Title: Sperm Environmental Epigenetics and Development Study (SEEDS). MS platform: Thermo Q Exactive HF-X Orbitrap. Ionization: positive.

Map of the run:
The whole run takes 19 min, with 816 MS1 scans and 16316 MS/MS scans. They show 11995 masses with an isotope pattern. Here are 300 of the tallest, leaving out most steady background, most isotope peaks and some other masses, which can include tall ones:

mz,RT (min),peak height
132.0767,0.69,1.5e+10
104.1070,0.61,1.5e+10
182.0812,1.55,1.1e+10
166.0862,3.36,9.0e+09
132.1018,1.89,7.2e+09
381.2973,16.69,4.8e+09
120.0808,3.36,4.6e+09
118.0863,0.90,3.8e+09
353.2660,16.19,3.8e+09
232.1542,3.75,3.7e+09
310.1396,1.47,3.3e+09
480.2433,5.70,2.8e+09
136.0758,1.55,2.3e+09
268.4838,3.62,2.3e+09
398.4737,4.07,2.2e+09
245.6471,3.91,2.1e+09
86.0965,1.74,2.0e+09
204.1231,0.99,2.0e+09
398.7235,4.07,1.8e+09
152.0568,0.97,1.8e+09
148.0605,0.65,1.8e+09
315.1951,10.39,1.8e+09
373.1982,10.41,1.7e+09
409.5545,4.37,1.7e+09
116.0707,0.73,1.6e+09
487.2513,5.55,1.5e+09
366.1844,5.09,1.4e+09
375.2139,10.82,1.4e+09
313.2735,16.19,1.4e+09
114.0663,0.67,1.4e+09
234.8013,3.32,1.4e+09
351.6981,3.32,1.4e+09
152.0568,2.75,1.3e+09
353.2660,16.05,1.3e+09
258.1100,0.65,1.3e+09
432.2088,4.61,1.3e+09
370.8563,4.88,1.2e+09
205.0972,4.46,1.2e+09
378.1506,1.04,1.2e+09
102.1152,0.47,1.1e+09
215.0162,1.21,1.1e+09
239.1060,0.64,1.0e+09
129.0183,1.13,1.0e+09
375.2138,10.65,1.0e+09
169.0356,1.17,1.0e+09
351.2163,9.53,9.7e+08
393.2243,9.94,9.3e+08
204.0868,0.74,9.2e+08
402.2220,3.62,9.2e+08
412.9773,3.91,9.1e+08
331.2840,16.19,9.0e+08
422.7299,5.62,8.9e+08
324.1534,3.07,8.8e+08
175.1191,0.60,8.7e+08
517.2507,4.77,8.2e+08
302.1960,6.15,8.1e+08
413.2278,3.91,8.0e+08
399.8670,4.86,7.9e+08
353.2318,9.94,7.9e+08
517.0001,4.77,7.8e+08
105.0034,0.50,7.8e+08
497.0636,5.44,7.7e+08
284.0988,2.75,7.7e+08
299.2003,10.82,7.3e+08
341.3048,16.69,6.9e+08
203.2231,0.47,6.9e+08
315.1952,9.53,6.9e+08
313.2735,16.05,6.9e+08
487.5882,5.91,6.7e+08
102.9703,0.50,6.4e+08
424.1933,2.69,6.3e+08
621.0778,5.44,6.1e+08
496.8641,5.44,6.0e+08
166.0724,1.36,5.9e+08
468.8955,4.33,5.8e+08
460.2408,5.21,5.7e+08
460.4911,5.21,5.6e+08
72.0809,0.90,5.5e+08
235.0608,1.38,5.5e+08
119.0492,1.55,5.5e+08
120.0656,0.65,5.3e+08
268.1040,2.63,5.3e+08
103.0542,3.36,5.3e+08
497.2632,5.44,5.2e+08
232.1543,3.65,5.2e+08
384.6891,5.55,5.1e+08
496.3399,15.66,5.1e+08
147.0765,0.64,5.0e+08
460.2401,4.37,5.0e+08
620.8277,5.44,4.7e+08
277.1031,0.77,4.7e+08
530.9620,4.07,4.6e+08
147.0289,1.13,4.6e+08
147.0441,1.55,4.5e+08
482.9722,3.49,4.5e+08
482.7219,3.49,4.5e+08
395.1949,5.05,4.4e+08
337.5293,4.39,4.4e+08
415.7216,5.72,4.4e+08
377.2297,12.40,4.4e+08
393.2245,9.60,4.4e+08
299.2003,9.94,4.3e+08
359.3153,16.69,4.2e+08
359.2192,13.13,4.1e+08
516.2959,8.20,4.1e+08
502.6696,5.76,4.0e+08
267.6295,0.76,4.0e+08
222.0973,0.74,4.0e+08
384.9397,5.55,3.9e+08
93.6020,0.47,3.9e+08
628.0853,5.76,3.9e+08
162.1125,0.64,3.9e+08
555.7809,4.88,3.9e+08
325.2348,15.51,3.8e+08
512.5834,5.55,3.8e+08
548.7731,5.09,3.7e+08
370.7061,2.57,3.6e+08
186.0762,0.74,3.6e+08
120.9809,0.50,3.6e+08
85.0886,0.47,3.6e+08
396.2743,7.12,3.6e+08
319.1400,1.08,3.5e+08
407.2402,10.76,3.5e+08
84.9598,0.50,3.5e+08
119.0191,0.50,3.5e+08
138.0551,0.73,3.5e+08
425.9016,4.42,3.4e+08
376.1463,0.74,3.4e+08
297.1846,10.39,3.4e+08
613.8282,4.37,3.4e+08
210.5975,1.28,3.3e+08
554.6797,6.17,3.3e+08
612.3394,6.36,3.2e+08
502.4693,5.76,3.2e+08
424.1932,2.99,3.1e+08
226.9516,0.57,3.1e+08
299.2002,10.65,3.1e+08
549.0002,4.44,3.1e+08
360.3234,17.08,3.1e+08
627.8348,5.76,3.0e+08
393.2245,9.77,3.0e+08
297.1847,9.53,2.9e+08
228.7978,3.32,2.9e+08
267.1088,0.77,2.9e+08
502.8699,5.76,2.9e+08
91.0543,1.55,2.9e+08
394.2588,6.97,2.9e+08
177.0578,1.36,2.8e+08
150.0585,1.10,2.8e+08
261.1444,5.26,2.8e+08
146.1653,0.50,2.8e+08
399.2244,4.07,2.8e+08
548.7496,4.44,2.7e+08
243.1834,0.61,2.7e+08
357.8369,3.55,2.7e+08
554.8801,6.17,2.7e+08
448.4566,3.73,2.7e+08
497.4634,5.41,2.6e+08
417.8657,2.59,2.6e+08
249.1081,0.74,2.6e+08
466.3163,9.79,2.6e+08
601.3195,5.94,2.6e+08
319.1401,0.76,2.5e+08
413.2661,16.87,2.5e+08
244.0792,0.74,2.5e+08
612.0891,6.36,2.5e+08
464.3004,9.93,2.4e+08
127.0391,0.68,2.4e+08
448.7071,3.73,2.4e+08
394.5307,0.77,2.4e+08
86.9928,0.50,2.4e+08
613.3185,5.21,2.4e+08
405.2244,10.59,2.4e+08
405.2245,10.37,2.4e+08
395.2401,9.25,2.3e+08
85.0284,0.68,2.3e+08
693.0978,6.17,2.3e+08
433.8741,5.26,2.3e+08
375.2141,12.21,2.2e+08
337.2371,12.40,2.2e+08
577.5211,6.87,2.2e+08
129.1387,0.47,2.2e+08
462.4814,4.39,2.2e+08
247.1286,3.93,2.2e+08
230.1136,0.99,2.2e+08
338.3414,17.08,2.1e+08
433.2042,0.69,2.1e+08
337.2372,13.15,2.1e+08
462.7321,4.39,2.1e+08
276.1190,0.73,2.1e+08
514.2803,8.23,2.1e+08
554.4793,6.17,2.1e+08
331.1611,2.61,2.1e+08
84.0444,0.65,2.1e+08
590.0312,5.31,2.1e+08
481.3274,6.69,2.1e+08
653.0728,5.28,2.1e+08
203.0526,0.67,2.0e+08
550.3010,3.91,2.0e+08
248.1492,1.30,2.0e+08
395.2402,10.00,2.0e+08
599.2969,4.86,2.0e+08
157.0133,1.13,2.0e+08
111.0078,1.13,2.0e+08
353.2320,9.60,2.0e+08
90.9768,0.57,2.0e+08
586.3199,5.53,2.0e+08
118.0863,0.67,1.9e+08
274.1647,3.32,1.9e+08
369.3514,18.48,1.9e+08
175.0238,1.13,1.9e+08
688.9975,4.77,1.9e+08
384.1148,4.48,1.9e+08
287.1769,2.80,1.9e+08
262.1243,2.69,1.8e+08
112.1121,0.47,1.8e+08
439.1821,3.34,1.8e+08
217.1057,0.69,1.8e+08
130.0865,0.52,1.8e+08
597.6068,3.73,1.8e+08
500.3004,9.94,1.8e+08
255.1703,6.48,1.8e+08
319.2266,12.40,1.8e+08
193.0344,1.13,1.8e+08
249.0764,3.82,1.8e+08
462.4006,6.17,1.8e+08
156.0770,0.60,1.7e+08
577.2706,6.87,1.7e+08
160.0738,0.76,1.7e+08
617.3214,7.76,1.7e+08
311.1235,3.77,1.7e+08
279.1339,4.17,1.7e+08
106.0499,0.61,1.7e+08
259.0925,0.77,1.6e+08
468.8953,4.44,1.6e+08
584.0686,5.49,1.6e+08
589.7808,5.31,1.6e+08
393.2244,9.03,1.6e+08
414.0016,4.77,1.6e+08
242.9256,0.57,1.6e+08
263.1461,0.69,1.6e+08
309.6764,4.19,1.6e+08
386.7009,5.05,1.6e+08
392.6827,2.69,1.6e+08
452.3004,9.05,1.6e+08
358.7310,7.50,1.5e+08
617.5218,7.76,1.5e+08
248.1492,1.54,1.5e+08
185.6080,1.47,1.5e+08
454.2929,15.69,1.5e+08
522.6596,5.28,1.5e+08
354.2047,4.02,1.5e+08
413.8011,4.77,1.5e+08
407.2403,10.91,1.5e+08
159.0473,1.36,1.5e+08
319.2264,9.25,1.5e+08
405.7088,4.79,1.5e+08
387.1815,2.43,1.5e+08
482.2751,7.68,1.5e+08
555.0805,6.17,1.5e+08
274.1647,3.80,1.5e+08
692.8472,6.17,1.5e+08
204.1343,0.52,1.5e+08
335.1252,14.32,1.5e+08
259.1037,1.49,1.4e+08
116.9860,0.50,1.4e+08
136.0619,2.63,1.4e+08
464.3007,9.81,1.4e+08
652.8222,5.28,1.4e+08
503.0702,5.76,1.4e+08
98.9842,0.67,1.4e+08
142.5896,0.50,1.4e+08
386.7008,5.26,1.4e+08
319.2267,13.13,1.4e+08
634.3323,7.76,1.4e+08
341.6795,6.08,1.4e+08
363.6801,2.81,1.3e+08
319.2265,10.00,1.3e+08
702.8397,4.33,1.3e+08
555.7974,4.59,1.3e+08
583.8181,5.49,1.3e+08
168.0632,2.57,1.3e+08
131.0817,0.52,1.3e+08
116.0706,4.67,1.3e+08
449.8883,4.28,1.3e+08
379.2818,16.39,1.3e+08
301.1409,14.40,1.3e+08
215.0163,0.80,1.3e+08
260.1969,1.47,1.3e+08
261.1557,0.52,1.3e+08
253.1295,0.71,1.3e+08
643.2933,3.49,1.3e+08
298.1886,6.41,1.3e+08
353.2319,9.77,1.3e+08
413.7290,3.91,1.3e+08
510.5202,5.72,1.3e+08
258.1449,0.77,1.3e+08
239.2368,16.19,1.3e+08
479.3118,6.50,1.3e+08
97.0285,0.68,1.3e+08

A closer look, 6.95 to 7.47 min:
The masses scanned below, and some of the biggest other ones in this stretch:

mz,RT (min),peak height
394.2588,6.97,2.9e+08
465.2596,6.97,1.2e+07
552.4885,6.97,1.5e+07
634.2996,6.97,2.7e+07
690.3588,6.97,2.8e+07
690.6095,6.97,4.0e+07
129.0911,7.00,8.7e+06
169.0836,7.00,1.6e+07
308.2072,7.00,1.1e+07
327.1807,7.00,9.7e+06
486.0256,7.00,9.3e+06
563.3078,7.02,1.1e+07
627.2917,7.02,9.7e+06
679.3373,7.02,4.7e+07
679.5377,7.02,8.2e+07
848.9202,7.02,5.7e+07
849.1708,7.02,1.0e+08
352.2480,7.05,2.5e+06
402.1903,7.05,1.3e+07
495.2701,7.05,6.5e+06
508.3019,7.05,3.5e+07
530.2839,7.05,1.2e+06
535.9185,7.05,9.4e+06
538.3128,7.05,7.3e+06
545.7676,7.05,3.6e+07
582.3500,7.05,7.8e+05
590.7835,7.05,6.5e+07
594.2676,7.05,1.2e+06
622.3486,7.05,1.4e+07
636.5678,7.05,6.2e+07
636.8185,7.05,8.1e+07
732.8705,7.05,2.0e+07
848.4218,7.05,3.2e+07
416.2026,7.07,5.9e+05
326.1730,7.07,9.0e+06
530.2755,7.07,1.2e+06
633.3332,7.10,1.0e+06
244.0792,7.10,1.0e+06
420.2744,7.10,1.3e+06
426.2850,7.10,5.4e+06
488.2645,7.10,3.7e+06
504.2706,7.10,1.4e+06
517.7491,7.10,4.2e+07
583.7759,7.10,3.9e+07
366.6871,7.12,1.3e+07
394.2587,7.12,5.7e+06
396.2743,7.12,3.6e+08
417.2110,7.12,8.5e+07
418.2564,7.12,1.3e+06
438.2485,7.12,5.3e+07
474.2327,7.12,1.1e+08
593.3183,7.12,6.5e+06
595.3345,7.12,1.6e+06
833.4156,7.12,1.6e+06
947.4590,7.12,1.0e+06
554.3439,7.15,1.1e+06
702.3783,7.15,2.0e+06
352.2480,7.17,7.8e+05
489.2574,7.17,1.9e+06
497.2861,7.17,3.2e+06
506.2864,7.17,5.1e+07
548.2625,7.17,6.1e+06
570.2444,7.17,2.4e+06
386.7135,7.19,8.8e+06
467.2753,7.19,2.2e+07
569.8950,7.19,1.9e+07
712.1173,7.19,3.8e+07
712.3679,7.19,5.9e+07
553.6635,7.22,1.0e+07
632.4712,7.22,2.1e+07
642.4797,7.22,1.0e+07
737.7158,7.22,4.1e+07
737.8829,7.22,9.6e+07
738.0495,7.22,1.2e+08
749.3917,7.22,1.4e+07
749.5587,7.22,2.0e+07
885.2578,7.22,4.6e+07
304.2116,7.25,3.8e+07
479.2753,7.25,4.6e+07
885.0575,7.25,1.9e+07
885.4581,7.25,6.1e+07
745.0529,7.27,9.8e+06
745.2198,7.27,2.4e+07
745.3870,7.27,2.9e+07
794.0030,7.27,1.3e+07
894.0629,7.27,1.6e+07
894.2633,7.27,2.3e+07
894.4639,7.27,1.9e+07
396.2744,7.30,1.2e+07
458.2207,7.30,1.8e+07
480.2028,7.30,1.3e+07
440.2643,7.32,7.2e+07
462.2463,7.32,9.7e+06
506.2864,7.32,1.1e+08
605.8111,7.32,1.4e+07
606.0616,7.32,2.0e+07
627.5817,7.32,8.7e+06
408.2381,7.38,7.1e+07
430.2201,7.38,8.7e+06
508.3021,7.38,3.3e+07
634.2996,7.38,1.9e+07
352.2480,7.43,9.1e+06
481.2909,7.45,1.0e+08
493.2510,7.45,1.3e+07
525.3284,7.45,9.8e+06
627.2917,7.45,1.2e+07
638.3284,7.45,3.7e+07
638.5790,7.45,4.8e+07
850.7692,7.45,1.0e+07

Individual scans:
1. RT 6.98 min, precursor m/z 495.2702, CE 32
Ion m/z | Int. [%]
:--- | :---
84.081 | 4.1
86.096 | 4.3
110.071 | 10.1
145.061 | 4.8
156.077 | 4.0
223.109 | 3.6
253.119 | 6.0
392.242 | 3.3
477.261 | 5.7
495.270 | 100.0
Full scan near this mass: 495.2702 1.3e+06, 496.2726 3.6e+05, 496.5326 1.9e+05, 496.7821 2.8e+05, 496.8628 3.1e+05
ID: Precursor loses H2O to 477.261. Small ions: 156.077 C6H10N3O2+, 145.061 C5H9N2O3+, 110.071 C5H8N3+, 86.096 C5H12N+, 84.081 C5H10N+. Often a marker: 110.071 (histidine immonium), 86.096 (leucine or isoleucine immonium), 84.081 (lysine or pipecolate immonium); isomers are possible. No formula scored well. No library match.

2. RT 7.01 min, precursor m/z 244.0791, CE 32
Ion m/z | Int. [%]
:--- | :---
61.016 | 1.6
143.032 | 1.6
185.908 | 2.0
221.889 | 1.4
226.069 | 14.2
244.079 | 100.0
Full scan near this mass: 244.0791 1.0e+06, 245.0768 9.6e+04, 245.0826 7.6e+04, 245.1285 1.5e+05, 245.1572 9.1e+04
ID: Ion C8H15NNaO6+, likely [M+Na]+ of C8H15NO6; structure open. (p = 0.78).
Ranked candidates for C8H15NO6 [M+Na]+:
N-Acetyl-D-Mannosamine, CC(=O)NC(C=O)C(O)C(O)C(O)CO 0.36
something else 0.64
Peaks:
244.079 C8H15NNaO6+ precursor
226.069 C8H13NNaO5+ (H2O lost)
143.032 C4H8NaO4+ (C4H7NO2 lost)

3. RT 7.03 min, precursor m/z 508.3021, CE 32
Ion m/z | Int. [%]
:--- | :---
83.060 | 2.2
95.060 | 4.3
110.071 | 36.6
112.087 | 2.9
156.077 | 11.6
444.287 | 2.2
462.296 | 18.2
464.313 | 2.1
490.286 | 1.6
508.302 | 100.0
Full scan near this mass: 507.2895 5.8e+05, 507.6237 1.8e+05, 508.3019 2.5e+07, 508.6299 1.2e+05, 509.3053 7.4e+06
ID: Ion formula probably C26H42N3O7+. (p = 0.75).
Peaks:
508.302 C26H42N3O7+ precursor
464.313 C25H42N3O5+ (CO2 lost)
462.296 C25H40N3O5+ (CH2O2 lost)
444.287 C25H38N3O4+ (CH2O2 + H2O lost)
156.077 C6H10N3O2+
112.087 C5H10N3+
110.071 C5H8N3+
95.060 C5H7N2+
83.060 C4H7N2+

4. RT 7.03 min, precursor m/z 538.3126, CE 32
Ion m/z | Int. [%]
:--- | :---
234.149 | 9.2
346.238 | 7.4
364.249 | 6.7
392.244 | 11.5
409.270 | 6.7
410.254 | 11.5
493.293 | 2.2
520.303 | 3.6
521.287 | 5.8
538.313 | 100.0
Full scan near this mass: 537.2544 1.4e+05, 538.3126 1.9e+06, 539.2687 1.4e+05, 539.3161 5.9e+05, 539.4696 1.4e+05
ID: Precursor loses NH3 to 521.287, H2O to 520.303, C5H7NO3 to 409.270. No formula scored well. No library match.

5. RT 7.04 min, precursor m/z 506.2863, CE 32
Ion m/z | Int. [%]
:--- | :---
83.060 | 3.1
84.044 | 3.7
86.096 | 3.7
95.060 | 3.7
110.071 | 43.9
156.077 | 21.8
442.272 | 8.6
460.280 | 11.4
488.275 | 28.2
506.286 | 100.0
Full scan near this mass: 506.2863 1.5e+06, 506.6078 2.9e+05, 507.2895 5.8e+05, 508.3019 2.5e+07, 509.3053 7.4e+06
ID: Ion C26H40N3O7+, likely [M+H]+ of C26H39N3O7; structure open. (p = 0.78).
Peaks:
506.286 C26H40N3O7+ precursor
488.275 C26H38N3O6+ (H2O lost)
460.280 C25H38N3O5+ (CH2O2 lost)
156.077 C6H10N3O2+
110.071 C5H8N3+
95.060 C5H7N2+
86.096 C5H12N+
84.044 C4H6NO+
83.060 C4H7N2+

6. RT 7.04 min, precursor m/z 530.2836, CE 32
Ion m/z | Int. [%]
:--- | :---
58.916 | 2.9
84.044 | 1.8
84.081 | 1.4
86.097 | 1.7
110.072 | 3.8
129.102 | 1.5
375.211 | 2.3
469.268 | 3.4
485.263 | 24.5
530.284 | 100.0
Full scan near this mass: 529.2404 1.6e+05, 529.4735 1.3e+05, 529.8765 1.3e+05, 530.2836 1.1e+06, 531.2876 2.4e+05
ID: Ion formula probably C26H41N3NaO7+. Another ion of the same compound would help confirm this. (p = 0.74).
Peaks:
530.284 C26H41N3NaO7+ precursor
485.263 C25H38N2NaO6+ (CH3NO lost)
469.268 C25H38N2NaO5+ (CH3NO2 lost)
375.211 C15H32N2NaO7+ (C11H9N lost)
129.102 C6H13N2O+
110.072 C5H8N3+
86.097 C5H12N+
84.081 C5H10N+
84.044 C4H6NO+

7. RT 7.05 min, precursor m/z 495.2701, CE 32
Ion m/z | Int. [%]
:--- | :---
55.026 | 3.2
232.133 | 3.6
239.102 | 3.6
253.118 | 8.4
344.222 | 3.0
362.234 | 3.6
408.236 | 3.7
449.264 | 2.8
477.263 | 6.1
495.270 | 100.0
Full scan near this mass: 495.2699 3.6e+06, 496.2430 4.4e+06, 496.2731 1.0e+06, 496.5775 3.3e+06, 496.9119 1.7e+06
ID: Precursor loses CH2O2 to 449.264. No formula scored well. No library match.

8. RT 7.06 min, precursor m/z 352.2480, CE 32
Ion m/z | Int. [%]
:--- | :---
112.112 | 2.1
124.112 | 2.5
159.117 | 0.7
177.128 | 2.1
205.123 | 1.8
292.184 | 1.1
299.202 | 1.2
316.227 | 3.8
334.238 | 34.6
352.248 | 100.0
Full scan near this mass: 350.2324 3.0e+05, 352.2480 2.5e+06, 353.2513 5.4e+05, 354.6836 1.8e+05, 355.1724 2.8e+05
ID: Ion formula C20H34NO4+; adduct and structure open. (p = 1.00).
Peaks:
352.248 C20H34NO4+ precursor
334.238 C20H32NO3+ (H2O lost)
316.227 C20H30NO2+ (2 H2O lost)
205.123 C13H17O2+ (C7H17NO2 lost)
177.128 C12H17O+ (C8H17NO3 lost)
124.112 C8H14N+
112.112 C7H14N+

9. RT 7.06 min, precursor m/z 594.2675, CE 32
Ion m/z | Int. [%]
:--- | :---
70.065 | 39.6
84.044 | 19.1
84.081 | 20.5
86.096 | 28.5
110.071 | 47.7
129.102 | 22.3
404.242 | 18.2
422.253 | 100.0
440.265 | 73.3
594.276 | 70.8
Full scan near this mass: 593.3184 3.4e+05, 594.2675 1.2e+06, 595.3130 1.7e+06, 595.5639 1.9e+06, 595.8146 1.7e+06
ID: Small ions: 129.102 C6H13N2O+, 110.071 C5H8N3+, 86.096 C5H12N+, 84.081 C5H10N+, 84.044 C4H6NO+, 70.065 C4H8N+. Often a marker: 110.071 (histidine immonium), 86.096 (leucine or isoleucine immonium), 84.081 (lysine or pipecolate immonium); isomers are possible. No formula scored well. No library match.

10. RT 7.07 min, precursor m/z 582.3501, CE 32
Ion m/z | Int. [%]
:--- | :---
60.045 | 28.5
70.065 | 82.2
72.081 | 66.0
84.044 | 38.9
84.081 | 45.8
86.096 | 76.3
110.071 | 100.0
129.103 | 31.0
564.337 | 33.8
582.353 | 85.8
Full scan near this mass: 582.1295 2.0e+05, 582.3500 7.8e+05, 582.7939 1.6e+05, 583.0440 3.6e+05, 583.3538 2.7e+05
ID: Small ions: 129.103 C6H13N2O+, 110.071 C5H8N3+, 86.096 C5H12N+, 84.081 C5H10N+, 84.044 C4H6NO+, 72.081 C4H10N+, 70.065 C4H8N+, 60.045 C2H6NO+. Often a marker: 110.071 (histidine immonium), 86.096 (leucine or isoleucine immonium), 84.081 (lysine or pipecolate immonium); isomers are possible. No formula scored well. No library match. The spectrum may be mixed.

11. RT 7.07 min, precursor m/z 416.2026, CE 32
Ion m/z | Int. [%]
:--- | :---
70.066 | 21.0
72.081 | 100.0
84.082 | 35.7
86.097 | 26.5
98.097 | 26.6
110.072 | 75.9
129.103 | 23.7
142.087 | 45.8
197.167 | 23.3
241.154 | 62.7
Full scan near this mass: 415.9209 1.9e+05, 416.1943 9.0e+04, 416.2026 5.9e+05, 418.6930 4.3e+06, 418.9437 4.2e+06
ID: Formula candidates: C18H30N3O8+ 0.56. If right, neutral C18H29N3O8, [M+H]+. If C18H30N3O8+: assigned product ions: 241.154 C12H21N2O3+, 142.087 C7H12NO2+, 129.103 C6H13N2O+, 110.072 C5H8N3+, 98.097 C6H12N+, 86.097 C5H12N+, 84.082 C5H10N+, 72.081 C4H10N+, 70.066 C4H8N+. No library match. The spectrum may be mixed.

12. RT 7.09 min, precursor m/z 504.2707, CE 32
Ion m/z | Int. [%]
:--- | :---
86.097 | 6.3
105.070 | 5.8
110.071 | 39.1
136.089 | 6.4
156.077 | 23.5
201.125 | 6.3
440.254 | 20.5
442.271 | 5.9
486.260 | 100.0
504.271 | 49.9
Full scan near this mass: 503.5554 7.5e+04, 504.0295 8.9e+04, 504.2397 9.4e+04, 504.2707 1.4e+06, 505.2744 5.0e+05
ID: Ion C26H38N3O7+, likely [M+H]+ of C26H37N3O7; structure open. (p = 0.75).
Peaks:
504.271 C26H38N3O7+ precursor
486.260 C26H36N3O6+ (H2O lost)
442.271 C25H36N3O4+ (CH2O3 lost)
440.254 C25H34N3O4+ (CH2O2 + H2O lost)
156.077 C6H10N3O2+
110.071 C5H8N3+
105.070 C8H9+
86.097 C5H12N+

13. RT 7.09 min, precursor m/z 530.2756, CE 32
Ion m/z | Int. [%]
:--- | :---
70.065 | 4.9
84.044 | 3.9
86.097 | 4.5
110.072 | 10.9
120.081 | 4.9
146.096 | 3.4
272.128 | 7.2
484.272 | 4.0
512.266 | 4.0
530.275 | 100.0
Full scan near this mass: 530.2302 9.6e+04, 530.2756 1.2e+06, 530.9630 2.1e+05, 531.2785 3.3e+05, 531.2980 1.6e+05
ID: Precursor loses H2O to 512.266, CH2O2 to 484.272. Small ions: 146.096 C10H12N+, 120.081 C8H10N+, 110.072 C5H8N3+, 86.097 C5H12N+, 84.044 C4H6NO+, 70.065 C4H8N+. Often a marker: 120.081 (phenylalanine immonium), 110.072 (histidine immonium), 86.097 (leucine or isoleucine immonium); isomers are possible. Formula candidates: C30H36N5O4+ 0.40. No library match.

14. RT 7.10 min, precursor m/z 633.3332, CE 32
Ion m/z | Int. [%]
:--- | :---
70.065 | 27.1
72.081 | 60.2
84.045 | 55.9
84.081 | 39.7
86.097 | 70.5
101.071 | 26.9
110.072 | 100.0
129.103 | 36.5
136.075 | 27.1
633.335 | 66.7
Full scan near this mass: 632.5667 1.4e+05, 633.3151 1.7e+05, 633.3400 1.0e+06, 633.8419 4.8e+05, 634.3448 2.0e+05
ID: Small ions: 129.103 C6H13N2O+, 110.072 C5H8N3+, 101.071 C4H9N2O+, 86.097 C5H12N+, 84.081 C5H10N+, 84.045 C4H6NO+, 72.081 C4H10N+, 70.065 C4H8N+. Often a marker: 110.072 (histidine immonium), 86.097 (leucine or isoleucine immonium), 84.081 (lysine or pipecolate immonium); isomers are possible. No formula scored well. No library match.

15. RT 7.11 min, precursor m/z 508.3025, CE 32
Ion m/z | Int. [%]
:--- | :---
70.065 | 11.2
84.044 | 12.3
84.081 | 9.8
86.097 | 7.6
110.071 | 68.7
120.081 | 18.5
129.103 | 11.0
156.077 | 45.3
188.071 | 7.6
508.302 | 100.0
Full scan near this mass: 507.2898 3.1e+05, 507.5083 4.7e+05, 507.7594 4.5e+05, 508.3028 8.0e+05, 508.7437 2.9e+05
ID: Ion formula probably C26H42N3O7+. (p = 0.75) The spectrum may be mixed.
Peaks:
508.302 C26H42N3O7+ precursor
188.071 C11H10NO2+
156.077 C6H10N3O2+
129.103 C6H13N2O+
120.081 C8H10N+
110.071 C5H8N3+
86.097 C5H12N+
84.081 C5H10N+
84.044 C4H6NO+
70.065 C4H8N+

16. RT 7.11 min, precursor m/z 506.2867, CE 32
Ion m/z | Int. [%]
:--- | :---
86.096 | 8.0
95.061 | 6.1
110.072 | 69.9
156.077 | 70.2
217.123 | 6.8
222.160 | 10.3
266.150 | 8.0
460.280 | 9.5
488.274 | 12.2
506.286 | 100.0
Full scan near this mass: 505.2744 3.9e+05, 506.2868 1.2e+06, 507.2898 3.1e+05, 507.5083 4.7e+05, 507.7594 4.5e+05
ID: Ion C26H40N3O7+, likely [M+H]+ of C26H39N3O7; structure open. (p = 0.83).
Peaks:
506.286 C26H40N3O7+ precursor
460.280 C25H38N3O5+ (CH2O2 lost)
266.150 C13H20N3O3+
222.160 C12H20N3O+
217.123 C14H17O2+
156.077 C6H10N3O2+
110.072 C5H8N3+
95.061 C5H7N2+
86.096 C5H12N+

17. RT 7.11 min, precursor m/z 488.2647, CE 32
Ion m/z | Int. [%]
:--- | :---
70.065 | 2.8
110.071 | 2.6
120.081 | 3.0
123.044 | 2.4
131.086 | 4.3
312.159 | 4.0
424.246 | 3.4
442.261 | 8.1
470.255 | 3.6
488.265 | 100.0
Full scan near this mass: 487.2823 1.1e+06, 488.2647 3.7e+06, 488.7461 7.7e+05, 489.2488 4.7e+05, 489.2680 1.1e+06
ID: Ion C27H38NO7+, likely [M+H]+ of C27H37NO7; structure open. (p = 0.75).
Peaks:
488.265 C27H38NO7+ precursor
470.255 C27H36NO6+ (H2O lost)
442.261 C26H36NO5+ (CH2O2 lost)
424.246 C23H36O7+•
312.159 C19H22NO3+ (C8H16O4 lost)
131.086 C10H11+
123.044 C7H7O2+
120.081 C8H10N+
70.065 C4H8N+

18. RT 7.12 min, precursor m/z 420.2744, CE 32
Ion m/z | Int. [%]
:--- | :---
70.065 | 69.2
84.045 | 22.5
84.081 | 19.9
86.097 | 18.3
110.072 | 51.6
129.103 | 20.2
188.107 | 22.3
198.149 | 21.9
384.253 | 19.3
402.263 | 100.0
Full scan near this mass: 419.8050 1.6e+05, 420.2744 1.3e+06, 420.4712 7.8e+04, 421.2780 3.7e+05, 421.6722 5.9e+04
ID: Ion formula probably C24H38NO5+. (p = 0.71).
Peaks:
402.263 C24H36NO4+ (H2O lost)
384.253 C24H34NO3+ (2 H2O lost)
198.149 C11H20NO2+
188.107 C12H14NO+
86.097 C5H12N+
84.081 C5H10N+
84.045 C4H6NO+
70.065 C4H8N+

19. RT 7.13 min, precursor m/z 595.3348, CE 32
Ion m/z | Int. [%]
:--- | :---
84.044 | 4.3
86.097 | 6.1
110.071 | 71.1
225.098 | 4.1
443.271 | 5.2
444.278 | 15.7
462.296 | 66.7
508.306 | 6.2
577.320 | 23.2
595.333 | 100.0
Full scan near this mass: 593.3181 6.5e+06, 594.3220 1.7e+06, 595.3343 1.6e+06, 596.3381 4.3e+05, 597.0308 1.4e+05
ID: Small ions: 110.071 C5H8N3+, 86.097 C5H12N+, 84.044 C4H6NO+. Often a marker: 110.071 (histidine immonium); isomers are possible. No formula scored well. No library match.

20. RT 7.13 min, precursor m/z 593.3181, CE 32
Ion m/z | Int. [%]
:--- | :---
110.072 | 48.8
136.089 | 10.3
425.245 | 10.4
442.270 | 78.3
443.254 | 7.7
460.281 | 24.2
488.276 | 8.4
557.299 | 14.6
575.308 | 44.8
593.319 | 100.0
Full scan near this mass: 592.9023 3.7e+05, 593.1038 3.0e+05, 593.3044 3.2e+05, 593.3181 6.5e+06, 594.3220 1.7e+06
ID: Precursor loses H2O to 575.308, 2 H2O to 557.299. Formula candidates: C29H45N4O9+ 0.64. If right, neutral C29H44N4O9, [M+H]+. If C29H45N4O9+: assigned product ions: 575.308 C29H43N4O8+, 557.299 C29H41N4O7+, 488.276 C26H38N3O6+, 460.281 C25H38N3O5+, 443.254 C25H35N2O5+, 442.270 C25H36N3O4+, 425.245 C25H33N2O4+, 110.072 C5H8N3+. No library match.

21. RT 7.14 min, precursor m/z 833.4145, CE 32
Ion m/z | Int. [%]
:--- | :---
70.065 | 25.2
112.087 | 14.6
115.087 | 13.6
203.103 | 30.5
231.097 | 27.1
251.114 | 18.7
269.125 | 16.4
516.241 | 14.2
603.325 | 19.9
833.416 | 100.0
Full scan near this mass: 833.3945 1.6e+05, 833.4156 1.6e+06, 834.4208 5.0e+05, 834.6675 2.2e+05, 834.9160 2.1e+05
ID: Ion C37H57N10O12+, likely [M+H]+ of C37H56N10O12; structure open. (p = 0.81).
Peaks:
833.416 C37H57N10O12+ precursor
516.241 C20H34N7O9+
269.125 C11H17N4O4+
231.097 C9H15N2O5+
203.103 C8H15N2O4+
115.087 C5H11N2O+
112.087 C5H10N3+
70.065 C4H8N+

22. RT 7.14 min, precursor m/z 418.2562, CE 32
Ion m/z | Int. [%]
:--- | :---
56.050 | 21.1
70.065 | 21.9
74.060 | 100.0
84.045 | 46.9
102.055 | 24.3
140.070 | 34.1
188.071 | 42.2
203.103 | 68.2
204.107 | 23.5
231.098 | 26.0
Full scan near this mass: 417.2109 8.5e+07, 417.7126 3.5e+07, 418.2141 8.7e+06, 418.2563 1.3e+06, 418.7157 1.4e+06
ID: Ion formula C22H37NNaO5+; adduct and structure open. Another ion of the same compound would help confirm this. (p = 0.97).
Peaks:
188.071 C11H10NO2+
140.070 C7H10NO2+
102.055 C4H8NO2+
84.045 C4H6NO+
74.060 C3H8NO+
70.065 C4H8N+
56.050 C3H6N+

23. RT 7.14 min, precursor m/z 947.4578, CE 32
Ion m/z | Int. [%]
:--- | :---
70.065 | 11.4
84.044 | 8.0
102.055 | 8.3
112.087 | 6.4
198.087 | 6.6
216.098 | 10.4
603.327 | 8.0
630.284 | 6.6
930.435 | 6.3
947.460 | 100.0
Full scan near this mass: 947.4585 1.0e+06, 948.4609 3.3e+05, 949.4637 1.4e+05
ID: Small ions: 112.087 C5H10N3+, 102.055 C4H8NO2+, 84.044 C4H6NO+, 70.065 C4H8N+. Often a marker: 84.044 (glutamate or glutamine fragment), 70.065 (proline immonium); isomers are possible. No formula scored well. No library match.

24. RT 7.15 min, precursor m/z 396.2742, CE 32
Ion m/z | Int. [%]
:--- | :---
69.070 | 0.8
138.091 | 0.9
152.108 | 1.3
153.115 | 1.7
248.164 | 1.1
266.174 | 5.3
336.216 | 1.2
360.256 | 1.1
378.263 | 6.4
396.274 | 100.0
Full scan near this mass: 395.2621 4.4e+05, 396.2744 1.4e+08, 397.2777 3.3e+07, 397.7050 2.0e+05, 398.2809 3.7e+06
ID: Ion formula C22H38NO5+; adduct and structure open.

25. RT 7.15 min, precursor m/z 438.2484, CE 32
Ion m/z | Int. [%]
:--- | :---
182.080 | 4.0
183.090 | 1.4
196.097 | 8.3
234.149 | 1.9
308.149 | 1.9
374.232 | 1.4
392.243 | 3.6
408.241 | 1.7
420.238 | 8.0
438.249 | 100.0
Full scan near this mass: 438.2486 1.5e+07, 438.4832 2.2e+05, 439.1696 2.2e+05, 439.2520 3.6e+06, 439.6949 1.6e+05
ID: Ion formula C23H36NO7+; adduct and structure open. (p = 0.98).
Peaks:
438.249 C23H36NO7+ precursor
420.238 C23H34NO6+ (H2O lost)
392.243 C22H34NO5+ (CH2O2 lost)
374.232 C22H32NO4+ (CH2O2 + H2O lost)
308.149 C16H22NO5+ (C7H14O2 lost)
234.149 C14H20NO2+
196.097 C10H14NO3+
182.080 C9H12NO3+

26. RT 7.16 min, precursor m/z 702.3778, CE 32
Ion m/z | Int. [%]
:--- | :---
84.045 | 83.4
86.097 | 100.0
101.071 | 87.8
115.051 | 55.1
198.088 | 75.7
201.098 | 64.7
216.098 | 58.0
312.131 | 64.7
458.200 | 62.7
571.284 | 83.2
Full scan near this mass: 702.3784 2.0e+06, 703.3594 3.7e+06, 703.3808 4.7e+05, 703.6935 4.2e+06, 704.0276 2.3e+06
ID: Small ions: 115.051 C4H7N2O2+, 101.071 C4H9N2O+, 86.097 C5H12N+, 84.045 C4H6NO+. Often a marker: 84.045 (glutamate or glutamine fragment); isomers are possible. Formula candidates: C38H49FN7O5+ 0.26. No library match.

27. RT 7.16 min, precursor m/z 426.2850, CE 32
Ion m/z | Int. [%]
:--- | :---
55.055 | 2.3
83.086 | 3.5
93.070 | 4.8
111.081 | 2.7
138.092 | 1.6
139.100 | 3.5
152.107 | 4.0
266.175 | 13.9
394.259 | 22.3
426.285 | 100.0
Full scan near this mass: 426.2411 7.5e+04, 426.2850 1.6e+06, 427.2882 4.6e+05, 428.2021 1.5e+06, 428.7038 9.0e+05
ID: Ion formula probably C23H40NO6+. (p = 0.65).
Peaks:
426.285 C23H40NO6+ precursor
394.259 C22H36NO5+ (CH4O lost)
266.175 C15H24NO3+ (C8H16O3 lost)
152.107 C9H14NO+
138.092 C8H12NO+
111.081 C7H11O+
93.070 C7H9+
83.086 C6H11+
55.055 C4H7+

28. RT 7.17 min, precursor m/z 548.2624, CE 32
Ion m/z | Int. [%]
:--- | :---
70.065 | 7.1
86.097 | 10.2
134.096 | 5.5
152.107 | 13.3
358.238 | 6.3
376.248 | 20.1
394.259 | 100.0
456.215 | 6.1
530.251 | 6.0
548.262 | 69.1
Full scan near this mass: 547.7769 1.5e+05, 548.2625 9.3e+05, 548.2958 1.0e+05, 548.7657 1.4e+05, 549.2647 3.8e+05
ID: Small ions: 152.107 C9H14NO+, 134.096 C9H12N+, 86.097 C5H12N+, 70.065 C4H8N+. No formula scored well. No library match.

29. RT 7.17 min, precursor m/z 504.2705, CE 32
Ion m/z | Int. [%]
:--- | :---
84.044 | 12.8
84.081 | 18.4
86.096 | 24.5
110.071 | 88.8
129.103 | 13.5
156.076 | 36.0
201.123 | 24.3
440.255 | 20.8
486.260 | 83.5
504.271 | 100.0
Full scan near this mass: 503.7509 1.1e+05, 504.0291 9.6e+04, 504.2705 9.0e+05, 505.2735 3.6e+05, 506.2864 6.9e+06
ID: Ion C26H38N3O7+, likely [M+H]+ of C26H37N3O7; structure open. (p = 0.73).
Peaks:
504.271 C26H38N3O7+ precursor
486.260 C26H36N3O6+ (H2O lost)
440.255 C25H34N3O4+ (CH2O2 + H2O lost)
201.123 C9H17N2O3+
156.076 C6H10N3O2+
129.103 C6H13N2O+
110.071 C5H8N3+
86.096 C5H12N+
84.081 C5H10N+
84.044 C4H6NO+

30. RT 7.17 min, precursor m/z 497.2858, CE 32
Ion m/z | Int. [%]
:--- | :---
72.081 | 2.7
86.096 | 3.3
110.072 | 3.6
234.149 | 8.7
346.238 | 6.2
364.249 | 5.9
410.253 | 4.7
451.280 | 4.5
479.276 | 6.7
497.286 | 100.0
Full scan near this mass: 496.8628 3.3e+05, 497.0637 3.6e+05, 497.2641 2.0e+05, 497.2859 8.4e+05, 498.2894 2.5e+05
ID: Ion formula probably C25H41N2O8+. Another ion of the same compound would help confirm this. (p = 0.67) The spectrum may be mixed.
Peaks:
497.286 C25H41N2O8+ precursor
479.276 C25H39N2O7+ (H2O lost)
451.280 C24H39N2O6+ (CH2O2 lost)
410.253 C22H36NO6+ (C3H5NO2 lost)
364.249 C21H34NO4+ (C4H7NO4 lost)
346.238 C21H32NO3+ (C4H9NO5 lost)
234.149 C14H20NO2+
86.096 C5H12N+
72.081 C4H10N+

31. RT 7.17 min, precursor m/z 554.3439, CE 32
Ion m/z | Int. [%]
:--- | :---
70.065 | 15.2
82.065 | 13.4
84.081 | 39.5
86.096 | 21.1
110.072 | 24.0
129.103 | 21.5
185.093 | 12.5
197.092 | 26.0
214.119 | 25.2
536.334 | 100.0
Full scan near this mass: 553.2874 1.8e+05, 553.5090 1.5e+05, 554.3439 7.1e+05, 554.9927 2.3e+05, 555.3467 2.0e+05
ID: Precursor loses H2O to 536.334. Small ions: 129.103 C6H13N2O+, 110.072 C5H8N3+, 86.096 C5H12N+, 84.081 C5H10N+, 82.065 C5H8N+, 70.065 C4H8N+. Often a marker: 110.072 (histidine immonium), 86.096 (leucine or isoleucine immonium), 84.081 (lysine or pipecolate immonium); isomers are possible. No formula scored well. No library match.

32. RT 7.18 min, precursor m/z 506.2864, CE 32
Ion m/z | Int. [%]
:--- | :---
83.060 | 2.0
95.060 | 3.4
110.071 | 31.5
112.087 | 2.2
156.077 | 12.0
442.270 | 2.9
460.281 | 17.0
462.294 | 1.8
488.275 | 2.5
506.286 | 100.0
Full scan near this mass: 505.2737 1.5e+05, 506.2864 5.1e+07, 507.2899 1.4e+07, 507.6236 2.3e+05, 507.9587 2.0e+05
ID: Ion C26H40N3O7+, likely [M+H]+ of C26H39N3O7; structure open. (p = 0.86).
Peaks:
506.286 C26H40N3O7+ precursor
488.275 C26H38N3O6+ (H2O lost)
460.281 C25H38N3O5+ (CH2O2 lost)
442.270 C25H36N3O4+ (CH2O2 + H2O lost)
156.077 C6H10N3O2+
112.087 C5H10N3+
110.071 C5H8N3+
95.060 C5H7N2+
83.060 C4H7N2+

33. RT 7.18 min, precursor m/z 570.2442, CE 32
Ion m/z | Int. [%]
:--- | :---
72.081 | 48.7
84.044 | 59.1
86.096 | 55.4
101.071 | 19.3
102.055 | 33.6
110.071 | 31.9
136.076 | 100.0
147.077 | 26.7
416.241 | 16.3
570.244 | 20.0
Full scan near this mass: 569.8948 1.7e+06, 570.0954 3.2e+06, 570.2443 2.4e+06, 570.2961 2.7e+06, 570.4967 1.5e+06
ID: Small ions: 147.077 C5H11N2O3+, 136.076 C8H10NO+, 110.071 C5H8N3+, 102.055 C4H8NO2+, 101.071 C4H9N2O+, 86.096 C5H12N+, 84.044 C4H6NO+, 72.081 C4H10N+. Often a marker: 136.076 (tyrosine immonium), 110.071 (histidine immonium), 86.096 (leucine or isoleucine immonium); isomers are possible. No formula scored well. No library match. The spectrum may be mixed.

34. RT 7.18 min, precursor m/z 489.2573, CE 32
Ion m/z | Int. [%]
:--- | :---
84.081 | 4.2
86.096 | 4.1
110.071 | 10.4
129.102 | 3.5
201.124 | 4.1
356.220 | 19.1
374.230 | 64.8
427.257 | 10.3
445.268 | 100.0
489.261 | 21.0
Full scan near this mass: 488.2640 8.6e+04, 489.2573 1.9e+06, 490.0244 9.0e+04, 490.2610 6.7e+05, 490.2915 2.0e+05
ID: Precursor loses CO2 to 445.268. Small ions: 110.071 C5H8N3+. No formula scored well. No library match.

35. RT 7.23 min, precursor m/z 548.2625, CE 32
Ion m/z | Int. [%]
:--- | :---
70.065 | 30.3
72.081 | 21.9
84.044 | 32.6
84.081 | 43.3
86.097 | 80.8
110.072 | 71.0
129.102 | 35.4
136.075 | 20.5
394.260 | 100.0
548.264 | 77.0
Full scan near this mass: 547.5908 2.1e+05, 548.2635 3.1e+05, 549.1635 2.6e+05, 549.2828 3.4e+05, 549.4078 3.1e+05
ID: Small ions: 129.102 C6H13N2O+, 110.072 C5H8N3+, 86.097 C5H12N+, 84.081 C5H10N+, 84.044 C4H6NO+, 72.081 C4H10N+, 70.065 C4H8N+. Often a marker: 110.072 (histidine immonium), 86.097 (leucine or isoleucine immonium), 84.081 (lysine or pipecolate immonium); isomers are possible. No formula scored well. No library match. The spectrum may be mixed.

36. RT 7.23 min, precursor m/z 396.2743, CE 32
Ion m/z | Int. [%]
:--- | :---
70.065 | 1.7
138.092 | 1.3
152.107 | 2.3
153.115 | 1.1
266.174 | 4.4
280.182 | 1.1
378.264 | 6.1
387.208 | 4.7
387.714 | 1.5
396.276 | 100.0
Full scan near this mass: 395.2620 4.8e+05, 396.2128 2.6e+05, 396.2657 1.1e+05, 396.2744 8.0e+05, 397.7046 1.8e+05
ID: Ion formula probably C22H38NO5+. (p = 0.79).
Peaks:
396.276 C22H38NO5+ precursor
378.264 C22H36NO4+ (H2O lost)
280.182 C20H24O+•
152.107 C9H14NO+
138.092 C8H12NO+
70.065 C4H8N+

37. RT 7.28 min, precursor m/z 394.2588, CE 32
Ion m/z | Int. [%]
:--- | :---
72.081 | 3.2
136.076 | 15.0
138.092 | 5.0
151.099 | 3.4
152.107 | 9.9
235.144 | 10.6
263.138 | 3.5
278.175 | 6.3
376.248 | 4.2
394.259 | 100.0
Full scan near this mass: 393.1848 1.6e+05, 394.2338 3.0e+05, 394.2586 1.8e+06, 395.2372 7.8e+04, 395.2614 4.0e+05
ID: Ion formula C22H36NO5+; adduct and structure open. This scan alone may not settle the call. (p = 0.97).
Peaks:
394.259 C22H36NO5+ precursor
376.248 C22H34NO4+ (H2O lost)
278.175 C16H24NO3+ (C6H12O2 lost)
152.107 C9H14NO+
151.099 C9H13NO+•
138.092 C8H12NO+
136.076 C8H10NO+
72.081 C4H10N+

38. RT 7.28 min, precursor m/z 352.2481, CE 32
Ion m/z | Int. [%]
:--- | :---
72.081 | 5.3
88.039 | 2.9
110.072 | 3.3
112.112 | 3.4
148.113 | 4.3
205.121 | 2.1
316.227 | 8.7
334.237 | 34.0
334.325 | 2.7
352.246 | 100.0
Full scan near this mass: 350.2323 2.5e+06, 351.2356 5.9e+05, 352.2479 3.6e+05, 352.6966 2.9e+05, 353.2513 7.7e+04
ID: Precursor loses H2O to 334.237. Formula candidates: C20H34NO4+ 0.97. If right, neutral C20H33NO4, [M+H]+. If C20H34NO4+: peaks explained: 334.237 C20H32NO3+, 316.227 C20H30NO2+, 112.112 C7H14N+, 88.039 C3H6NO2+, 72.081 C4H10N+. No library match. The spectrum may be mixed.

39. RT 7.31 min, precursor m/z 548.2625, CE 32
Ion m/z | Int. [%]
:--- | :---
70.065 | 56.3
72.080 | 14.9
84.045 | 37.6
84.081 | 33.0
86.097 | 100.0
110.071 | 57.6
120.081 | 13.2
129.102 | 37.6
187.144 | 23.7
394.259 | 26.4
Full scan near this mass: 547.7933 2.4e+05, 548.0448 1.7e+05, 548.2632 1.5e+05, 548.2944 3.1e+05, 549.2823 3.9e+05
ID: Small ions: 129.102 C6H13N2O+, 120.081 C8H10N+, 110.071 C5H8N3+, 86.097 C5H12N+, 84.081 C5H10N+, 84.045 C4H6NO+, 72.080 C4H10N+, 70.065 C4H8N+. Often a marker: 110.071 (histidine immonium), 86.097 (leucine or isoleucine immonium), 84.081 (lysine or pipecolate immonium); isomers are possible. No formula scored well. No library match. The spectrum may be mixed.

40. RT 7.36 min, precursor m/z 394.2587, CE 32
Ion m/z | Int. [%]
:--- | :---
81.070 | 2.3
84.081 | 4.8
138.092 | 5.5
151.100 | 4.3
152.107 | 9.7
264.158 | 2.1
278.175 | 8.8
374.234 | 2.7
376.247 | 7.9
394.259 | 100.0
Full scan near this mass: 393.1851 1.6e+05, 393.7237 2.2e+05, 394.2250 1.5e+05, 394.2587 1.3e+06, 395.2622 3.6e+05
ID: Ion formula C22H36NO5+; adduct and structure open. (p = 0.99).
Peaks:
394.259 C22H36NO5+ precursor
376.247 C22H34NO4+ (H2O lost)
278.175 C16H24NO3+ (C6H12O2 lost)
152.107 C9H14NO+
151.100 C9H13NO+•
138.092 C8H12NO+
84.081 C5H10N+
81.070 C6H9+

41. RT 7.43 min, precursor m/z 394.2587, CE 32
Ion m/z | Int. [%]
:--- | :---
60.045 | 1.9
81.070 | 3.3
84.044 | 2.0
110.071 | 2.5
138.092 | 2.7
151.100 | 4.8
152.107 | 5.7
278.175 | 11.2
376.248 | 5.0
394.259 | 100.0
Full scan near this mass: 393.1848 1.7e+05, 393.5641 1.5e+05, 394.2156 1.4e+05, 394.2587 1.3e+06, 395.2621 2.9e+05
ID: Ion formula C22H36NO5+; adduct and structure open. (p = 0.99).
Peaks:
394.259 C22H36NO5+ precursor
376.248 C22H34NO4+ (H2O lost)
278.175 C16H24NO3+ (C6H12O2 lost)
152.107 C9H14NO+
151.100 C9H13NO+•
138.092 C8H12NO+
84.044 C4H6NO+
81.070 C6H9+
60.045 C2H6NO+

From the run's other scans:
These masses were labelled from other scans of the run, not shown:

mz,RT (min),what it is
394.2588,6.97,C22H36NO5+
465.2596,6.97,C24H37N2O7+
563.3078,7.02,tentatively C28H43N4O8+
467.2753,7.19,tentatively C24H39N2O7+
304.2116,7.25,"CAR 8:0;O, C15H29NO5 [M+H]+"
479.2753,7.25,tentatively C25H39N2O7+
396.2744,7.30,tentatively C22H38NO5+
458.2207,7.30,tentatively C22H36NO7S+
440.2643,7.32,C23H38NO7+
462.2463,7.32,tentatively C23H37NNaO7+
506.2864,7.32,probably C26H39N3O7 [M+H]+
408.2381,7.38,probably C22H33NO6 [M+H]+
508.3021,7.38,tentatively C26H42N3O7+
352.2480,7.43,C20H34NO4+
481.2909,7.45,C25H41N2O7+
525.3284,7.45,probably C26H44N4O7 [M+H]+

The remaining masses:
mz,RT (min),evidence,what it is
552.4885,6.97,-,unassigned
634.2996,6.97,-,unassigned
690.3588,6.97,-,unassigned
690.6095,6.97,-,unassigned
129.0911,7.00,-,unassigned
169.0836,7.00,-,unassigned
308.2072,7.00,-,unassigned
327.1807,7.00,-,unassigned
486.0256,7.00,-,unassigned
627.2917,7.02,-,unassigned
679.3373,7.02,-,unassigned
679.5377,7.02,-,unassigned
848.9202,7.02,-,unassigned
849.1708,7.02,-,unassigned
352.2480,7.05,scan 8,C20H34NO4+
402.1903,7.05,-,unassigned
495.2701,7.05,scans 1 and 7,unassigned
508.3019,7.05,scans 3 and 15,tentatively C26H42N3O7+
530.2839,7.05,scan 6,tentatively C26H41N3NaO7+
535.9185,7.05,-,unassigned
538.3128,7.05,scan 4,unassigned
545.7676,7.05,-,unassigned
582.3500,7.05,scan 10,unassigned
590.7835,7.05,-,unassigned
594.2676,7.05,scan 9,unassigned
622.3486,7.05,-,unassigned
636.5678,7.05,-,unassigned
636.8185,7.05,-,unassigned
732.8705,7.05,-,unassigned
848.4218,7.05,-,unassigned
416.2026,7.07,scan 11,unassigned
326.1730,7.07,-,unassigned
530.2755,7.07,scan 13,unassigned
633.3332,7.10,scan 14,unassigned
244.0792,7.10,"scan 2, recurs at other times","probably C8H15NO6 [M+Na]+ (perhaps background, or a peak's tail)"
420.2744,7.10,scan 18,tentatively C24H38NO5+
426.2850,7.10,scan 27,tentatively C23H40NO6+
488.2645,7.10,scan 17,probably C27H37NO7 [M+H]+
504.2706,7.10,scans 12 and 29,probably C26H37N3O7 [M+H]+
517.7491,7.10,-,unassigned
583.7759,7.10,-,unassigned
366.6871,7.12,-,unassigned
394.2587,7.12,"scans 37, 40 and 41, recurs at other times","probably C22H36NO5+ (perhaps background, or a peak's tail)"
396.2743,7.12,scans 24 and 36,probably C22H38NO5+
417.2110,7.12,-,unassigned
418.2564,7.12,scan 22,probably C22H37NNaO5+
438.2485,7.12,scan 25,C23H36NO7+
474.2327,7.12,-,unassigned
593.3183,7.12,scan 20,unassigned
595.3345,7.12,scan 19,unassigned
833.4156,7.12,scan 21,probably C37H56N10O12 [M+H]+
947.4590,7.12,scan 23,unassigned
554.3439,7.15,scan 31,unassigned
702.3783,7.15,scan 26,unassigned
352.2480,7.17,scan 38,unassigned
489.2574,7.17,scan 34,unassigned
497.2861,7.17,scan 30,tentatively C25H41N2O8+ (the spectrum may be mixed)
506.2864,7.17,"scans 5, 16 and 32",probably C26H39N3O7 [M+H]+
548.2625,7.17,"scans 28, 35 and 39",unassigned
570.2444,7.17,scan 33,unassigned
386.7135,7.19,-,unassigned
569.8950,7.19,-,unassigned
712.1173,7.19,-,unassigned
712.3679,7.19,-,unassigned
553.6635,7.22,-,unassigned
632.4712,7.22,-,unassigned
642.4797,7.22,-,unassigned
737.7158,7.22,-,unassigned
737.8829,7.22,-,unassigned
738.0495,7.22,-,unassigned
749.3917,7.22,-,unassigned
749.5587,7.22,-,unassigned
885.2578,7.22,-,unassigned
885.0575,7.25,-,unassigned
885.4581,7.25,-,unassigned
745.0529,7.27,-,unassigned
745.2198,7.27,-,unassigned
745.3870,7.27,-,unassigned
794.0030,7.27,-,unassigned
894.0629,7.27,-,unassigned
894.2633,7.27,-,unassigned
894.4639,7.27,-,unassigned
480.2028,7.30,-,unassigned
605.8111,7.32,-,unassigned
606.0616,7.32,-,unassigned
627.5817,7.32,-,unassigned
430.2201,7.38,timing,probably [M+Na]+ of the molecule that gives 408.2381 (C22H33NO6)
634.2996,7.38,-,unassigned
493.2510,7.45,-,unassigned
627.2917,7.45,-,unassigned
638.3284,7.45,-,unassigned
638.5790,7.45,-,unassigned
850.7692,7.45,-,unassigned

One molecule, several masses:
- At 7.38 min, 2 masses probably come from one molecule, C22H33NO6: 408.2381 [M+H]+ and 430.2201 [M+Na]+.